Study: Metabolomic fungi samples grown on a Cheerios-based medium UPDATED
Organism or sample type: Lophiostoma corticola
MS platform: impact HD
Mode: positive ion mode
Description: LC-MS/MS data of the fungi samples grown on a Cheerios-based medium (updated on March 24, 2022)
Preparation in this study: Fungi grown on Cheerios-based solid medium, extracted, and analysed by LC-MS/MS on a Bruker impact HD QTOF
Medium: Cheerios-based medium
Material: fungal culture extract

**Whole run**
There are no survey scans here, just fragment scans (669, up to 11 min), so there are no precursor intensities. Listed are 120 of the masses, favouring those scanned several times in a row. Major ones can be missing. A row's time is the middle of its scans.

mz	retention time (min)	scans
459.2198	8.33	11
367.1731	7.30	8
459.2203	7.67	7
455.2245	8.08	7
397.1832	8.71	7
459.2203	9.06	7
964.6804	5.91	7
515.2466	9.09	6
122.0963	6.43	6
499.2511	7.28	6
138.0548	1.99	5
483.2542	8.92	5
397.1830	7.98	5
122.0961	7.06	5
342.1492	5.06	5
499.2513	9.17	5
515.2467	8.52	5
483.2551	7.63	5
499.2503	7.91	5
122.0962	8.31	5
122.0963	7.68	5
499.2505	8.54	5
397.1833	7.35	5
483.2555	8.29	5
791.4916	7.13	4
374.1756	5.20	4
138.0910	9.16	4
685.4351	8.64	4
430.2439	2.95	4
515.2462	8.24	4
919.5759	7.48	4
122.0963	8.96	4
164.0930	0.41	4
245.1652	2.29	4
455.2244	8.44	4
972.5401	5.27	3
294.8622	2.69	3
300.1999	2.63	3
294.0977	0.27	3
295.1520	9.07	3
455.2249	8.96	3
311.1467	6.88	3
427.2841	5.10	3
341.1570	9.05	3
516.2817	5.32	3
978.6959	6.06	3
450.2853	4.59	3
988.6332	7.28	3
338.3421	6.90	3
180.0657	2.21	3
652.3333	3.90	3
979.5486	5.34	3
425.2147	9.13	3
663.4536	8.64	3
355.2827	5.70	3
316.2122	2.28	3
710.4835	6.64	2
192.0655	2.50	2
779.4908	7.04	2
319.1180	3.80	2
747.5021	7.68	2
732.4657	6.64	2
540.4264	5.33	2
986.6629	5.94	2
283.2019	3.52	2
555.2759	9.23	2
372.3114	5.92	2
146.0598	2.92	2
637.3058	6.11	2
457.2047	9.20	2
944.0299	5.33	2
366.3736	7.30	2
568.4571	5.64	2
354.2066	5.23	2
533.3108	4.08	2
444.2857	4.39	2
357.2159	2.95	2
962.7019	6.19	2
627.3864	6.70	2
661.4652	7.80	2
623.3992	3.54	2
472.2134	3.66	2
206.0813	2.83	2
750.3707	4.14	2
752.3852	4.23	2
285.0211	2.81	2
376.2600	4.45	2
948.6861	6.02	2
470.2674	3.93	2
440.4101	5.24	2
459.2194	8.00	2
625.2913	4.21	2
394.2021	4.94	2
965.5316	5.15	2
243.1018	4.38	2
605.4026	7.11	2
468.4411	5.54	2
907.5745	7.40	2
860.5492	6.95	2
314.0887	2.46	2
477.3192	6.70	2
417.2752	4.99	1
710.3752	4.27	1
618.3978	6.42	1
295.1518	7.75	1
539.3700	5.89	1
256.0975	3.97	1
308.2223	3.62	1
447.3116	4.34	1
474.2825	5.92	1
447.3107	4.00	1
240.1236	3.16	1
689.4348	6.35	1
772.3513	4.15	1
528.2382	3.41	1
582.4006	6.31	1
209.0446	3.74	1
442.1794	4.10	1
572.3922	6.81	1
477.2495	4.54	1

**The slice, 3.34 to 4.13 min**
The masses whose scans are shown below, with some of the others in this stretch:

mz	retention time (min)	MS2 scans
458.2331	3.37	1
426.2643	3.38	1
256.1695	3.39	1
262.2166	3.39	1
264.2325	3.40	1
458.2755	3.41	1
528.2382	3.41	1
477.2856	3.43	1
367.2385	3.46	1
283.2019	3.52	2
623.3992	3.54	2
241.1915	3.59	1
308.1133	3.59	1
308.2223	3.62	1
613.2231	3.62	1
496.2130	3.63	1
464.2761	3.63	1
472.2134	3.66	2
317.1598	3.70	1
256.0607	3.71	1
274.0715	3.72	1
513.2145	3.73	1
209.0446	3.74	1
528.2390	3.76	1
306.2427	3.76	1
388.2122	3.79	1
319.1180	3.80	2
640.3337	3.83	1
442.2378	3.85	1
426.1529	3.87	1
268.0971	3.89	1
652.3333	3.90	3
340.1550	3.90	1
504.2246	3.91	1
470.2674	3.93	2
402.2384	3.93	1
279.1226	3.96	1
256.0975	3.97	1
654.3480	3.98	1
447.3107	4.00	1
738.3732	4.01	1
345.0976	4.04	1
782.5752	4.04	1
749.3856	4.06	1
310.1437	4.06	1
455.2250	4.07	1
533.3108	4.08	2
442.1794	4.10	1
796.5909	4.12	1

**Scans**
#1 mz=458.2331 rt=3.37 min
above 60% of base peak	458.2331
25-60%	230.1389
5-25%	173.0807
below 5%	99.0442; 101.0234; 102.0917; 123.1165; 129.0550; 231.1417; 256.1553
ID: Tentative formulas, best first: C29H32NO4+, score 0.84. Top candidate: [M+H]+ of C29H31NO4. Under C29H32NO4+: assigned ions: 256.1553 C13H22NO4+, 230.1389 C11H20NO4+, 173.0807 C8H13O4+, 129.0550 C6H9O3+, 123.1165 C9H15+, 102.0917 C5H12NO+, 101.0234 C4H5O3+, 99.0442 C5H7O2+.

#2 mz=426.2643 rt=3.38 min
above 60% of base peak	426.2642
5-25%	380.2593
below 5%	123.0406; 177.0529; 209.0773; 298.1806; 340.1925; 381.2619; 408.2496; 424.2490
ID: Best ion formula, uncertain: C26H36NO4+. (p = 0.90).
Fragment ions: 426.2642 precursor | 380.2593 C25H34NO2+ | 298.1806 C19H24NO2+

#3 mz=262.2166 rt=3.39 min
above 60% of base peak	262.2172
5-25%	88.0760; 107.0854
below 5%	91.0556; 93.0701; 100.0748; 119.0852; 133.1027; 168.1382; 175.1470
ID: Ion C17H28NO+, likely [M+H]+ of C17H27NO; structure open. (p = 0.81).
Fragment ions: 262.2172 precursor | 168.1382 C10H18NO+ | 119.0852 C9H11+ | 107.0854 C8H11+ | 100.0748 C5H10NO+ | 93.0701 C7H9+ | 88.0760 C4H10NO+

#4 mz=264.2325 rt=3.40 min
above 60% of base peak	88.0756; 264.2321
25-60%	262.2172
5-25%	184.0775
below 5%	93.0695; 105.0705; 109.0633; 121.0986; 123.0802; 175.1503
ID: Best ion formula, uncertain: C17H30NO+. (p = 0.79).
Fragment ions: 264.2321 precursor | 105.0705 C8H9+ | 93.0695 C7H9+ | 88.0756 C4H10NO+
Possible structures for C17H29NO [M+H]+ (probability): Victoxinine, C=C1C2CN(CCO)CC3C2C(C(C)C)CCC13C 0.19 | 4-[(3,5-dimethyl-1-adamantyl)methyl]morpholine, CC12CC3CC(C)(C1)CC(CN1CCOCC1)(C3)C2 0.06 | CCCC(C)C(C)C1=C(OCC(C)=NC)CCC=C1 0.05 | something else 0.70

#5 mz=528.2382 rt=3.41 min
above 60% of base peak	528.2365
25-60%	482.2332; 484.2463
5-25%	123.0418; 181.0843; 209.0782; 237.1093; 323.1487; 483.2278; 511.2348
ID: Formula only (level 4): C25H30FN7O5, [M+H]+.
Fragment ions: 528.2365 precursor | 511.2348 C25H30FN7O4+• | 484.2463 C24H31FN7O3+ | 482.2332 C24H29FN7O3+ | 323.1487 C10H20FN6O5+ | 237.1093 C9H13N6O2+ | 209.0782 C7H9N6O2+

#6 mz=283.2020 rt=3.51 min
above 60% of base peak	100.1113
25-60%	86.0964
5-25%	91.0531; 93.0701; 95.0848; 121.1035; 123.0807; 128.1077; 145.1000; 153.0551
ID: Best ion formula, uncertain: C15H27N2O3+. (p = 0.57).
Fragment ions: 153.0551 C8H9O3+ | 128.1077 C7H14NO+ | 100.1113 C6H14N+ | 95.0848 C7H11+ | 93.0701 C7H9+ | 86.0964 C5H12N+

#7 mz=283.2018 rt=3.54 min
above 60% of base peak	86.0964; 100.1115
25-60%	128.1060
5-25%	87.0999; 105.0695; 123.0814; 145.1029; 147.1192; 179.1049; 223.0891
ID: Best ion formula, uncertain: C15H27N2O3+. (p = 0.84).
Fragment ions: 105.0695 C8H9+ | 100.1115 C6H14N+ | 86.0964 C5H12N+

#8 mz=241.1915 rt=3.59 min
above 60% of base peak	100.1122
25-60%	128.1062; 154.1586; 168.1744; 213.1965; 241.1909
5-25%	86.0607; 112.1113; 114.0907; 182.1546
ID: Ion C13H25N2O2+, likely [M+H]+ of C13H24N2O2; structure open. (p = 0.95).
Fragment ions: 241.1909 precursor | 213.1965 C12H25N2O+ | 182.1546 C11H20NO+ | 168.1744 C11H22N+ | 154.1586 C10H20N+ | 128.1062 C7H14NO+ | 114.0907 C6H12NO+ | 112.1113 C7H14N+ | 100.1122 C6H14N+ | 86.0607 C4H8NO+
Possible structures for C13H24N2O2 [M+H]+ (probability): 1-methyl-3,6-bis(2-methylpropyl)piperazine-2,5-dione, CC(C)CC1NC(=O)C(CC(C)C)N(C)C1=O 0.35 | CCC(C)C1NC(=O)C(CC(C)C)N(C)C1=O 0.05 | CCC(C)C1C(=O)NC(CC(C)C)C(=O)N1C 0.05 | something else 0.55

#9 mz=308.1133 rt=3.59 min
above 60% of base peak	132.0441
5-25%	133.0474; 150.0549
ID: Best ion formula, uncertain: C15H18NO6+. (p = 0.63).
Fragment ions: 150.0549 C8H8NO2+ | 132.0441 C8H6NO+
Possible structures for C15H17NO6 [M+H]+ (probability): Ochraspergillic acid A, COC1=CC(=O)OC1(O)C(C)CNc1ccccc1C(=O)O 0.30 | Ochraspergillic acid B, COC1=CC(=O)OC1(O)C(C)CNc1ccc(C(=O)O)cc1 0.08 | something else 0.62

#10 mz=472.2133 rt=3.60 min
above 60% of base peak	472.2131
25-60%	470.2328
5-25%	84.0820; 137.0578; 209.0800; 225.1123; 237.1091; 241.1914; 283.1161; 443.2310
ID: No confident match or formula.

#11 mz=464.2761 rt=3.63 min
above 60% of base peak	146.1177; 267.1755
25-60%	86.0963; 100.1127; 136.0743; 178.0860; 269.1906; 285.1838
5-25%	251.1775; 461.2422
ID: Small ions: 146.1177 C7H16NO2+, 100.1127 C6H14N+, 86.0963 C5H12N+. Commonly read as 86.0963 (leucine or isoleucine immonium), though other structures fit.

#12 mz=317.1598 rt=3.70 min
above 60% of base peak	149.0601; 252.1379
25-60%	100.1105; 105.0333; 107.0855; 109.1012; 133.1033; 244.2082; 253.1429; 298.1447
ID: Best ion formula, uncertain: C15H25O7+.

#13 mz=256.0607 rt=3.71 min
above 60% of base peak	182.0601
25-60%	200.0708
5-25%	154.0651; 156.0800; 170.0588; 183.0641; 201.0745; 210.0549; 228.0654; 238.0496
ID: The ion is C14H10NO4+. (p = 1.00).
Fragment ions: 238.0496 C14H8NO3+ | 228.0654 C13H10NO3+ | 210.0549 C13H8NO2+ | 200.0708 C12H10NO2+ | 182.0601 C12H8NO+ | 156.0800 C11H10N+ | 154.0651 C11H8N+

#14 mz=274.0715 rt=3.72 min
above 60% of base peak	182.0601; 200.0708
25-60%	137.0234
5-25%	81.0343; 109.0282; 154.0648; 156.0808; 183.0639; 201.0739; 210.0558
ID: Ion C14H12NO5+, likely [M+H]+ of C14H11NO5; structure open. (p = 0.82).
Fragment ions: 210.0558 C13H8NO2+ | 200.0708 C12H10NO2+ | 182.0601 C12H8NO+ | 156.0808 C11H10N+ | 154.0648 C11H8N+ | 137.0234 C7H5O3+ | 109.0282 C6H5O2+ | 81.0343 C5H5O+

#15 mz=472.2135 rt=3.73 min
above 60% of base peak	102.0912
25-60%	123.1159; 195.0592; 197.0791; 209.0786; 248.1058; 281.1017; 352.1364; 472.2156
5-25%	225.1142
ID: Small ions: 102.0912 C5H12NO+.

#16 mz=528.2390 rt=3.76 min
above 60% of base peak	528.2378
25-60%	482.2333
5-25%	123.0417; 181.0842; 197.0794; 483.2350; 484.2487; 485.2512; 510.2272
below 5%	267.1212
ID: Best formula C25H30FN7O5 as [M+H]+; not identified further.
Fragment ions: 528.2378 precursor | 510.2272 C25H29FN7O4+ | 484.2487 C24H31FN7O3+ | 482.2333 C24H29FN7O3+

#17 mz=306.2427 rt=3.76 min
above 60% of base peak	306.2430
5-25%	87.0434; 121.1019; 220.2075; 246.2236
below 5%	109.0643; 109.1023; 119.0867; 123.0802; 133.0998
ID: Best ion formula, uncertain: C19H32NO2+.

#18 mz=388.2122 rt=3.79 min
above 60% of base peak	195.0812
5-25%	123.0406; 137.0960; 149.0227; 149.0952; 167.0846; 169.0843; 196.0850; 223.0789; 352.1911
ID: Best ion formula, uncertain: C22H30NO5+. (p = 0.89).
Fragment ions: 352.1911 C22H26NO3+ | 195.0812 C14H11O+ | 149.0952 C10H13O+ | 149.0227 C8H5O3+ | 137.0960 C9H13O+

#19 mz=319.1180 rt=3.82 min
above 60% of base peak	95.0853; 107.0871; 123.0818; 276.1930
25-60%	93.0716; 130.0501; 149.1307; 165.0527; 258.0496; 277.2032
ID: The ion is C17H19O6+. A better scan would help confirm this. Some main peaks are unassigned, so the spectrum may be mixed.

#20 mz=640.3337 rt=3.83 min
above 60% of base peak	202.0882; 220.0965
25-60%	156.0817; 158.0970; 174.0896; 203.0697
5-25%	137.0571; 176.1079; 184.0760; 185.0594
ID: Small ions: 158.0970 C11H12N+.

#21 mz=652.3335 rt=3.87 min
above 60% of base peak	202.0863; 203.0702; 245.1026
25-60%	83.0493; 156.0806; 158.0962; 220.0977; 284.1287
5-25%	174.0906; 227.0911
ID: Small ions: 158.0962 C11H12N+, 156.0806 C11H10N+, 83.0493 C5H7O+.

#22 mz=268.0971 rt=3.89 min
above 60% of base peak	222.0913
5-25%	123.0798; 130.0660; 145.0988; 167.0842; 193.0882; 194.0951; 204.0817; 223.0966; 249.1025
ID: Ion C16H14NO3+, likely [M+H]+ of C16H13NO3; structure open. (p = 0.94).
Fragment ions: 222.0913 C15H12NO+ | 204.0817 C15H10N+ | 130.0660 C9H8N+

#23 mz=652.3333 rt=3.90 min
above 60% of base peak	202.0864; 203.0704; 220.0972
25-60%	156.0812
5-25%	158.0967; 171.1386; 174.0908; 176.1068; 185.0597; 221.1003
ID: Tentative formulas, best first: C33H50NO12+, score 0.59. Top candidate: [M+NH4]+ of C33H46O12. Under C33H50NO12+: fragment formulas: 220.0972 C12H14NO3+, 203.0704 C12H11O3+, 202.0864 C12H12NO2+, 185.0597 C12H9O2+, 176.1068 C11H14NO+, 174.0908 C11H12NO+, 171.1386 C10H19O2+, 158.0967 C11H12N+, 156.0812 C11H10N+.

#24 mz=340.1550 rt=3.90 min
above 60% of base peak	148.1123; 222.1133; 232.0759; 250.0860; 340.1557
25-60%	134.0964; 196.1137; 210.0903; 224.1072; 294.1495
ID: Ion C20H22NO4+, likely [M+H]+ of C20H21NO4; structure open. (p = 0.76).
Fragment ions: 340.1557 precursor | 294.1495 C19H20NO2+ | 250.0860 C16H12NO2+ | 224.1072 C15H14NO+ | 222.1133 C12H16NO3+ | 148.1123 C10H14N+ | 134.0964 C9H12N+

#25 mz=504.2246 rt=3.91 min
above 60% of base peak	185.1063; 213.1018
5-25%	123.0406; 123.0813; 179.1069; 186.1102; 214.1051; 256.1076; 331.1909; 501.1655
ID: Likely Scequinadoline I, CC(C)C1(O)NC(=O)C(CC2(O)c3ccccc3N3C(=O)C(C)(C)NC32)n2c1nc1ccccc1c2=O or a close isomer (C27H29N5O5, [M+H]+). (p = 0.73).
Fragment ions: 256.1076 C14H14N3O2+ | 213.1018 C13H13N2O+ | 179.1069 C11H15O2+
Possible structures for C27H29N5O5 [M+H]+ (probability): Scequinadoline I, CC(C)C1(O)NC(=O)C(CC2(O)c3ccccc3N3C(=O)C(C)(C)NC32)n2c1nc1ccccc1c2=O 0.39 | something else 0.61

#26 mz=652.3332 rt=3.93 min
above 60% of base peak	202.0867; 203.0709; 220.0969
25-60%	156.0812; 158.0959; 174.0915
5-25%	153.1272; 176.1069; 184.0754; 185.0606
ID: Tentative formulas, best first: C33H50NO12+, score 0.60. Top candidate: [M+NH4]+ of C33H46O12. Under C33H50NO12+: peaks explained: 220.0969 C12H14NO3+, 203.0709 C12H11O3+, 202.0867 C12H12NO2+, 185.0606 C12H9O2+, 184.0754 C12H10NO+, 176.1069 C11H14NO+, 174.0915 C11H12NO+, 158.0959 C11H12N+, 156.0812 C11H10N+, 153.1272 C10H17O+.

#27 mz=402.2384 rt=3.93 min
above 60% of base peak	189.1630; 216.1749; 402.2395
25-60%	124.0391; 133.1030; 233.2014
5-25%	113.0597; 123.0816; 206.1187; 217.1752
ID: Small ions: 124.0391 C6H6NO2+, 113.0597 C6H9O2+.

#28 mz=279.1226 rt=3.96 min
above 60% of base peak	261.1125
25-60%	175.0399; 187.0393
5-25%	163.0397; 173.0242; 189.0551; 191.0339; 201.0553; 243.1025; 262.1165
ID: Ion C15H19O5+, likely [M+H]+ of C15H18O5; structure open. (p = 0.96).
Fragment ions: 261.1125 C15H17O4+ | 243.1025 C15H15O3+ | 201.0553 C12H9O3+ | 191.0339 C10H7O4+ | 189.0551 C11H9O3+ | 175.0399 C10H7O3+ | 163.0397 C9H7O3+

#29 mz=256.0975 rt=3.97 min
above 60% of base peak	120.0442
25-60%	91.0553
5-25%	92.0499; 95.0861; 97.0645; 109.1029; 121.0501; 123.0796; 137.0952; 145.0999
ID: Ion C15H14NO3+, likely [M+H]+ of C15H13NO3; structure open. (p = 0.89).
Fragment ions: 120.0442 C7H6NO+ | 97.0645 C6H9O+ | 92.0499 C6H6N+
Possible structures for C15H13NO3 [M+H]+ (probability): 2-(2-phenylacetamido)benzoic Acid, O=C(Cc1ccccc1)Nc1ccccc1C(=O)O 0.39 | something else 0.61

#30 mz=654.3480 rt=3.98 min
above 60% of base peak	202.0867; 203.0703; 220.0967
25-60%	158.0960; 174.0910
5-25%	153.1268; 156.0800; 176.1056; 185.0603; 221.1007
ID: Small ions: 158.0960 C11H12N+.

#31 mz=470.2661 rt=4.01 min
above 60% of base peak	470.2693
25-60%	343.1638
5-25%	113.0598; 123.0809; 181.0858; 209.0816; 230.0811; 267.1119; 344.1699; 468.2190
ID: Small ions: 113.0598 C6H9O2+.

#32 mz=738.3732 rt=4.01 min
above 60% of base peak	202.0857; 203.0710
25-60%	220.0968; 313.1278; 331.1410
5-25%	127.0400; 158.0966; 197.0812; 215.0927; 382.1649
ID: Small ions: 158.0966 C11H12N+.

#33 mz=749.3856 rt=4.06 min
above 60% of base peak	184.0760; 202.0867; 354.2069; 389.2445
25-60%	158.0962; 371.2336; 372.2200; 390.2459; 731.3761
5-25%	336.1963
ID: Neutral losses: H2O to 731.3761. Small ions: 158.0962 C11H12N+.

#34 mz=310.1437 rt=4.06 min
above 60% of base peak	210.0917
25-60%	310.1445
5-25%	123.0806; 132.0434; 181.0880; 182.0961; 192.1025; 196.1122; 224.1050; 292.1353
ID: The ion is C19H20NO3+. (p = 0.90).
Fragment ions: 310.1445 precursor | 210.0917 C14H12NO+ | 196.1122 C14H14N+ | 192.1025 C11H14NO2+ | 182.0961 C13H12N+ | 181.0880 C13H11N+•

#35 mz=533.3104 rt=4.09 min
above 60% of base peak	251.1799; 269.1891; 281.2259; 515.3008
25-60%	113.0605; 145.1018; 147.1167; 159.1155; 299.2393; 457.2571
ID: The ion is C30H45O8+. A better scan would help confirm this. (p = 0.96).
Fragment ions: 515.3008 C30H43O7+ | 457.2571 C27H37O6+ | 281.2259 C21H29+ | 269.1891 C19H25O+ | 251.1799 C19H23+ | 147.1167 C11H15+ | 145.1018 C11H13+ | 113.0605 C6H9O2+

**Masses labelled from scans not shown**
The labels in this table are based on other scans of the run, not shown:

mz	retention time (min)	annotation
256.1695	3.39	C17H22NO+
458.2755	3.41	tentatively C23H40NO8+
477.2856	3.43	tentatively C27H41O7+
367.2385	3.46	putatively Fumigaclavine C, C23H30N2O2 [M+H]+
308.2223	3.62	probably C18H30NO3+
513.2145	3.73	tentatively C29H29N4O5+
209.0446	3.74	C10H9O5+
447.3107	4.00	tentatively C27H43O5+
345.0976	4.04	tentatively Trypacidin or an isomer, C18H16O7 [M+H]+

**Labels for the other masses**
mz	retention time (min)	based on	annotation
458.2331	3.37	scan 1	unlabelled
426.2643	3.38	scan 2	tentatively C26H36NO4+
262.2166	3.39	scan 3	probably C17H27NO [M+H]+
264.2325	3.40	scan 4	tentatively C17H30NO+
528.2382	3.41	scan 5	probably C25H30FN7O5 [M+H]+
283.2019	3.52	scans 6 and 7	tentatively C15H27N2O3+
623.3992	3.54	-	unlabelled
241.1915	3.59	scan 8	probably C13H24N2O2 [M+H]+
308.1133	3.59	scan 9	tentatively C15H18NO6+
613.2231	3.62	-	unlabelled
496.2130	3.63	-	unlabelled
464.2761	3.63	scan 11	unlabelled
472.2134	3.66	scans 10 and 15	unlabelled
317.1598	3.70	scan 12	tentatively C15H25O7+
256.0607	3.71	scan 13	C14H10NO4+
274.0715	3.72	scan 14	probably C14H11NO5 [M+H]+
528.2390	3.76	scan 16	probably C25H30FN7O5 [M+H]+
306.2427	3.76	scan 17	tentatively C19H32NO2+
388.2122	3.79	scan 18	tentatively C22H30NO5+
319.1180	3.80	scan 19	probably C17H19O6+ (the spectrum may be mixed)
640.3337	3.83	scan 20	unlabelled
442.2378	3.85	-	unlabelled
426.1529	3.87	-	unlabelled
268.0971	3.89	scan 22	probably C16H13NO3 [M+H]+
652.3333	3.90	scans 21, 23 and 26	unlabelled
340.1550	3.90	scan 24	probably C20H21NO4 [M+H]+
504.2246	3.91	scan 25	likely Scequinadoline I or an isomer, C27H29N5O5 [M+H]+
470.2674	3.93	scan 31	unlabelled
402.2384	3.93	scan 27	unlabelled
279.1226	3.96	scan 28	probably C15H18O5 [M+H]+
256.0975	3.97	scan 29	probably C15H13NO3 [M+H]+
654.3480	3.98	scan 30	unlabelled
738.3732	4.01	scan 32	unlabelled
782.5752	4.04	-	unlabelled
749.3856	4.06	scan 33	unlabelled
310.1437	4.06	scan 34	C19H20NO3+
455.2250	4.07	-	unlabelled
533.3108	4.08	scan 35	probably C30H45O8+
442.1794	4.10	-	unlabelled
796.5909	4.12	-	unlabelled